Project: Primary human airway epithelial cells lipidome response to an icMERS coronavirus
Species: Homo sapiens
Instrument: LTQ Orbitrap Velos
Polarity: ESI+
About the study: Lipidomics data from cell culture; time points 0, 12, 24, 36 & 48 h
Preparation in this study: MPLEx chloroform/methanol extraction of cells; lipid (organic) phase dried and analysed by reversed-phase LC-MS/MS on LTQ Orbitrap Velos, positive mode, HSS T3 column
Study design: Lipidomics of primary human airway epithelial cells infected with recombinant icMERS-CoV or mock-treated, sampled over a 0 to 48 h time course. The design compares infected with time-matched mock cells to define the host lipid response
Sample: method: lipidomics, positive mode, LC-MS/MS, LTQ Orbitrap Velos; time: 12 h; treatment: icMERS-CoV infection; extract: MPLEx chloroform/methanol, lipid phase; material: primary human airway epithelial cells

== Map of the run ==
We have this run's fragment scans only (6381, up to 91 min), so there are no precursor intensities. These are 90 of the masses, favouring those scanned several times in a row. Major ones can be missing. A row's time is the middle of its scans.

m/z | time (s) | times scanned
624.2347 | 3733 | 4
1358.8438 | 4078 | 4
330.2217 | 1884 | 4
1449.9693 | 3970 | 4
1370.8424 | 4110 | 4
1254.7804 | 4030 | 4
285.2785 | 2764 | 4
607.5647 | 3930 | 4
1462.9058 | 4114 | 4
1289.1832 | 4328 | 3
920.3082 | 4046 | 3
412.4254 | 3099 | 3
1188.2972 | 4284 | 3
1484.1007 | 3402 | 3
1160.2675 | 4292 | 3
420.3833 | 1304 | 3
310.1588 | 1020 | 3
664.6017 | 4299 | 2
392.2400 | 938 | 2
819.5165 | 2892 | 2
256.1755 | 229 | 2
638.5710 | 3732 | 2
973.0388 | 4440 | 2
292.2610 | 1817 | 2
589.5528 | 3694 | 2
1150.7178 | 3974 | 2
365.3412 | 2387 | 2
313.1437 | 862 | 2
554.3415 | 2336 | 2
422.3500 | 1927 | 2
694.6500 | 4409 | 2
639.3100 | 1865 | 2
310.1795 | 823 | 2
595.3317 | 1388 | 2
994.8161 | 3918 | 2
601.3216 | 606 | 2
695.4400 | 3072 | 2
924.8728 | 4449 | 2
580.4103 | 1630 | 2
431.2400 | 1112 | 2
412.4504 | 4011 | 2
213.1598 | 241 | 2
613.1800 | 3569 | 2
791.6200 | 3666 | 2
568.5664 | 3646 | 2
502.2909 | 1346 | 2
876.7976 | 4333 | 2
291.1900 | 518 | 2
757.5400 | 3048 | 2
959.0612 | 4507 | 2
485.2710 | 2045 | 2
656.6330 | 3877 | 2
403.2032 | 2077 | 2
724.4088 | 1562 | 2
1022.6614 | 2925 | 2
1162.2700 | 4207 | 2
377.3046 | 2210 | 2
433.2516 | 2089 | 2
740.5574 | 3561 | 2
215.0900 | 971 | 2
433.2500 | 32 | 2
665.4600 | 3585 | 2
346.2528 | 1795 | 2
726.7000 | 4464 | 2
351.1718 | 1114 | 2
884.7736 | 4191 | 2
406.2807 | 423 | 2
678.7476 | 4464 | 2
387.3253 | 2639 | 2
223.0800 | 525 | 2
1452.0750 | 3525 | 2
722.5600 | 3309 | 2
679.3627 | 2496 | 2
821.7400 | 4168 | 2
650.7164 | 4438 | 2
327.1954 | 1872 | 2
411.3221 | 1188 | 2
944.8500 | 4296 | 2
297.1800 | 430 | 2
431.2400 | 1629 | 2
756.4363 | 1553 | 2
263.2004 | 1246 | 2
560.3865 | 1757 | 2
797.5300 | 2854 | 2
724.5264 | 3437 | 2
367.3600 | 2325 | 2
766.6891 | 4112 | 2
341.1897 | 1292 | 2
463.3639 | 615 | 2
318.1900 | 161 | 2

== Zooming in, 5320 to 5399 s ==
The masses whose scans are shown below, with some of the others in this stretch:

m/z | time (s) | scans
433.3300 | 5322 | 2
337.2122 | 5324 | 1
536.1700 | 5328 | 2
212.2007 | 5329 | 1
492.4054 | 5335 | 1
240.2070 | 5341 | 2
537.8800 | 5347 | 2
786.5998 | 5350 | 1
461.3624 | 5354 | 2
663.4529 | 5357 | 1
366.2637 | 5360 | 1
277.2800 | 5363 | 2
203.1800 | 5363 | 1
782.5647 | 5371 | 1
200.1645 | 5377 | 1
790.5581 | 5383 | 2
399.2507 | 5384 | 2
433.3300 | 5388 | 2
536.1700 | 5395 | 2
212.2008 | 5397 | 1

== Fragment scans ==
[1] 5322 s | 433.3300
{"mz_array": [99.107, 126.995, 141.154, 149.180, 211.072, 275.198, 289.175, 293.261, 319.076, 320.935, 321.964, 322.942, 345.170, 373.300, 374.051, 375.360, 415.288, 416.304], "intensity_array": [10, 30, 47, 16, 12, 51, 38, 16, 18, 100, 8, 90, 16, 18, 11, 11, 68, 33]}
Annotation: Precursor loses NH3 to 416.304.

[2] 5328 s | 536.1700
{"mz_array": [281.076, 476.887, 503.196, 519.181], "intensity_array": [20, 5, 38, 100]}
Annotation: Reads as siloxane background ion. This scan alone may not settle the call. Estimated probability 0.93.

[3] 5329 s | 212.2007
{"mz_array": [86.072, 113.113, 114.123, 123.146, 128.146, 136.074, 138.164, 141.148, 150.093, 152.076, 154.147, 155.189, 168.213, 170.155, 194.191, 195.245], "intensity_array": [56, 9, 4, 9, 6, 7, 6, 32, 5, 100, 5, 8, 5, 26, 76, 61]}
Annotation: Best ion formula, uncertain: C13H26NO+. Much of the strong signal is not assigned to this ion.

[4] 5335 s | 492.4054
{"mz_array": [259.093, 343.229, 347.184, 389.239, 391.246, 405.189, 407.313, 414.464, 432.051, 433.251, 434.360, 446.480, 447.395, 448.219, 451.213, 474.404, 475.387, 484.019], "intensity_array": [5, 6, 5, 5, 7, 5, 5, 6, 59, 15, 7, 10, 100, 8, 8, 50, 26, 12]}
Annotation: Best ion formula, uncertain: C30H54NO4+. This scan alone may not settle the call. Much of the strong signal is not assigned to this ion.

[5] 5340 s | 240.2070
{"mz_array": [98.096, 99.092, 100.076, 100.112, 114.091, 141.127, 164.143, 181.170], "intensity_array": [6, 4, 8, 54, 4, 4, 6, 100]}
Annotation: Best formula C13H25N3O as [M+H]+; not identified further.
Fragment ions: m/z 98.096 C6H12N+; m/z 99.092 C5H11N2+; m/z 100.076 C5H10NO+; m/z 100.112 C6H14N+; m/z 114.091 C6H12NO+; m/z 141.127 C9H17O+ (C4H9N3 lost); m/z 164.143 C11H18N+ (C2H8N2O lost); m/z 181.170 C11H21N2+ (C2H5NO lost)

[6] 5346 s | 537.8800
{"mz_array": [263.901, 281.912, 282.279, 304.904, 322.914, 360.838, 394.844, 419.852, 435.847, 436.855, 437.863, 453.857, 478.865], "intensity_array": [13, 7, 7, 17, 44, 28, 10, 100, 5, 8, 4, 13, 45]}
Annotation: Reads as inorganic or metal-containing ion. Estimated probability 0.80.

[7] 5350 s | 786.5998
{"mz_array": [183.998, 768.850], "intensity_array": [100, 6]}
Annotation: Best ion formula, uncertain: C44H85NO8P+. Much of the strong signal is not assigned to this ion.

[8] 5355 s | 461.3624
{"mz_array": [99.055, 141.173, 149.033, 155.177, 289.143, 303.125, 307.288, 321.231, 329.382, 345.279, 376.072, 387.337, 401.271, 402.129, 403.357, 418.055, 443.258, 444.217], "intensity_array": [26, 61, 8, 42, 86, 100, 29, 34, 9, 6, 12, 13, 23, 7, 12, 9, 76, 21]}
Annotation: Best ion formula, uncertain: C29H49O4+. This scan alone may not settle the call. Much of the strong signal is not assigned to this ion.

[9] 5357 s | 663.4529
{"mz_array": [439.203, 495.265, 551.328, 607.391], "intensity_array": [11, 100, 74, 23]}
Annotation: [M+H]+ of C42H63O4P, probably Tris(2,4-di-tert-butylphenyl)phosphate, CC(C)(C)c1ccc(OP(=O)(Oc2ccc(C(C)(C)C)cc2C(C)(C)C)Oc2ccc(C(C)(C)C)cc2C(C)(C)C)c(C(C)(C)C)c1. Estimated probability 0.80. Likely class: Organic phosphoric acids and derivatives.
Structure candidates for C42H63O4P [M+H]+, most likely first: Tris(2,4-di-tert-butylphenyl)phosphate, CC(C)(C)c1ccc(OP(=O)(Oc2ccc(C(C)(C)C)cc2C(C)(C)C)Oc2ccc(C(C)(C)C)cc2C(C)(C)C)c(C(C)(C)C)c1 0.80; tris(3,5-ditert-butylphenyl) phosphate, CC(C)(C)c1cc(OP(=O)(Oc2cc(C(C)(C)C)cc(C(C)(C)C)c2)Oc2cc(C(C)(C)C)cc(C(C)(C)C)c2)cc(C(C)(C)C)c1 0.04; not listed 0.16
Fragment ions: m/z 439.203 C26H32O4P+; m/z 495.265 C30H40O4P+; m/z 551.328 C34H48O4P+; m/z 607.391 C38H56O4P+ (C4H8 lost)

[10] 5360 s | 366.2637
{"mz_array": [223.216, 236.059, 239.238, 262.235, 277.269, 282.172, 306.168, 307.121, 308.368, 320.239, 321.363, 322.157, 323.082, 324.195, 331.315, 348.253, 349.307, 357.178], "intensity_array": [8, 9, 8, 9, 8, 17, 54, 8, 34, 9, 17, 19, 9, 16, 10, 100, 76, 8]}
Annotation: Best ion formula, uncertain: C21H36NO4+. Much of the strong signal is not assigned to this ion.

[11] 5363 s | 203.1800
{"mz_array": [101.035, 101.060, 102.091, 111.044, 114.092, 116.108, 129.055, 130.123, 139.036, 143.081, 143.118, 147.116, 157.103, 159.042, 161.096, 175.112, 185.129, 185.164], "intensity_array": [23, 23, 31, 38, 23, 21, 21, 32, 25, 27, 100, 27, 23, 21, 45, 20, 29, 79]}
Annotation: Low-mass fragments fit 147.116 C11H15+.

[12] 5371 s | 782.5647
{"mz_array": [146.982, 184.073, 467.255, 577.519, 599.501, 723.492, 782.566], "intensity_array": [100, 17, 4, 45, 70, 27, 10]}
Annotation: Lipid PC 34:1 (C42H82NO8P, [M+Na]+); chains and positions are not fixed. Estimated probability 0.97.
Fragment ions: m/z 146.982 C2H5NaO4P+; m/z 467.255 C23H41NaO6P+; m/z 723.492 C39H73NaO8P+ (C3H9N lost); m/z 782.566 C42H82NNaO8P+ precursor

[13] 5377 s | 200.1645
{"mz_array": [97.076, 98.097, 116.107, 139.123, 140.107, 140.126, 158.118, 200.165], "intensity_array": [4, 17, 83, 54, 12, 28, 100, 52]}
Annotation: C11H22NO2+; most likely C11H21NO2 as [M+H]+. No structure assigned. Estimated probability 0.74.
Fragment ions: m/z 98.097 C6H12N+; m/z 116.107 C6H14NO+ (C5H8O lost); m/z 140.107 C8H14NO+ (C3H8O lost); m/z 158.118 C8H16NO2+ (C3H6 lost); m/z 200.165 C11H22NO2+ precursor

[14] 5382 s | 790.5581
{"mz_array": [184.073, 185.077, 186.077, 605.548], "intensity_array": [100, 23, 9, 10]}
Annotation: C42H81NO10P+; most likely C42H80NO10P as [M+H]+. No structure assigned. Estimated probability 0.93. Likely class: Glycerophospholipids.
Fragment ions: m/z 184.073 C5H15NO4P+; m/z 605.548 C39H73O4+

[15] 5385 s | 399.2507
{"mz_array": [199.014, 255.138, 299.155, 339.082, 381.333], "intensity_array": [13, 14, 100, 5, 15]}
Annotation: Best ion formula, uncertain: C18H40O7P+. Much of the strong signal is not assigned to this ion.

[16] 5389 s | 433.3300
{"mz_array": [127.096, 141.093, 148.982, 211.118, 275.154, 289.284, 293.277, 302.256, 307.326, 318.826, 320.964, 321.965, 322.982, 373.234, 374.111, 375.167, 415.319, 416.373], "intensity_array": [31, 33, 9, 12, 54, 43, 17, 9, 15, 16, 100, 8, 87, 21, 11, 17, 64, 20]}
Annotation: Best ion formula, uncertain: C27H45O4+. Much of the strong signal is not assigned to this ion.

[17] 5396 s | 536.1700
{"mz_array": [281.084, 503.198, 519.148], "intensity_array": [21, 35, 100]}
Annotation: Reads as siloxane background ion. This scan alone may not settle the call. Estimated probability 0.93.

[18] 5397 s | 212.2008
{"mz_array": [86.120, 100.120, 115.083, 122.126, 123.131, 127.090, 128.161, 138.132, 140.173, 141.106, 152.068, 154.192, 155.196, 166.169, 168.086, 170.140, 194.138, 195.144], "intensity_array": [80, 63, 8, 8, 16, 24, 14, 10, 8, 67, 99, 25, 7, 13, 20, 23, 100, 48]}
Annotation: Best ion formula, uncertain: C13H26NO+. Much of the strong signal is not assigned to this ion.

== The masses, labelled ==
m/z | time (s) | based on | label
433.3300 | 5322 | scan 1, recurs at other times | unknown (perhaps background, or a peak's tail)
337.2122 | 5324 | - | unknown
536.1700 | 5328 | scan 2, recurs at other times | probably a siloxane background ion (perhaps background, or a peak's tail)
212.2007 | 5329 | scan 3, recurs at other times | tentatively C13H26NO+ (the spectrum may be mixed) (perhaps background, or a peak's tail)
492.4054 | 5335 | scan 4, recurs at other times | tentatively C30H54NO4+ (the spectrum may be mixed) (perhaps background, or a peak's tail)
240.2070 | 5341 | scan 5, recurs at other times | probably C13H25N3O [M+H]+ (perhaps background, or a peak's tail)
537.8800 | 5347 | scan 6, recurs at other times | probably an inorganic or metal-containing ion (perhaps background, or a peak's tail)
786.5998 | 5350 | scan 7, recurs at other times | tentatively C44H85NO8P+ (the spectrum may be mixed) (perhaps background, or a peak's tail)
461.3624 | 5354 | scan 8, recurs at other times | tentatively C29H49O4+ (the spectrum may be mixed) (perhaps background, or a peak's tail)
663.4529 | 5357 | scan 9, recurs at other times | likely Tris(2,4-di-tert-butylphenyl)phosphate, C42H63O4P [M+H]+, usually a lab contaminant (perhaps background, or a peak's tail)
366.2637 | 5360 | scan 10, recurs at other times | tentatively C21H36NO4+ (the spectrum may be mixed) (perhaps background, or a peak's tail)
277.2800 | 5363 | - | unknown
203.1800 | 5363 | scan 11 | unknown
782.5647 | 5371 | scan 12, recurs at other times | PC 34:1, C42H82NO8P [M+Na]+ (perhaps background, or a peak's tail)
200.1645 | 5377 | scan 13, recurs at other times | probably C11H21NO2 [M+H]+ (perhaps background, or a peak's tail)
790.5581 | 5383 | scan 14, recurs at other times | probably C42H80NO10P [M+H]+ (perhaps background, or a peak's tail)
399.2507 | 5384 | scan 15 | tentatively C18H40O7P+ (the spectrum may be mixed)
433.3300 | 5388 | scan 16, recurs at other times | tentatively C27H45O4+ (the spectrum may be mixed) (perhaps background, or a peak's tail)
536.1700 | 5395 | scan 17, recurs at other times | probably a siloxane background ion (perhaps background, or a peak's tail)
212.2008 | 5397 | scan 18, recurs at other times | tentatively C13H26NO+ (the spectrum may be mixed) (perhaps background, or a peak's tail)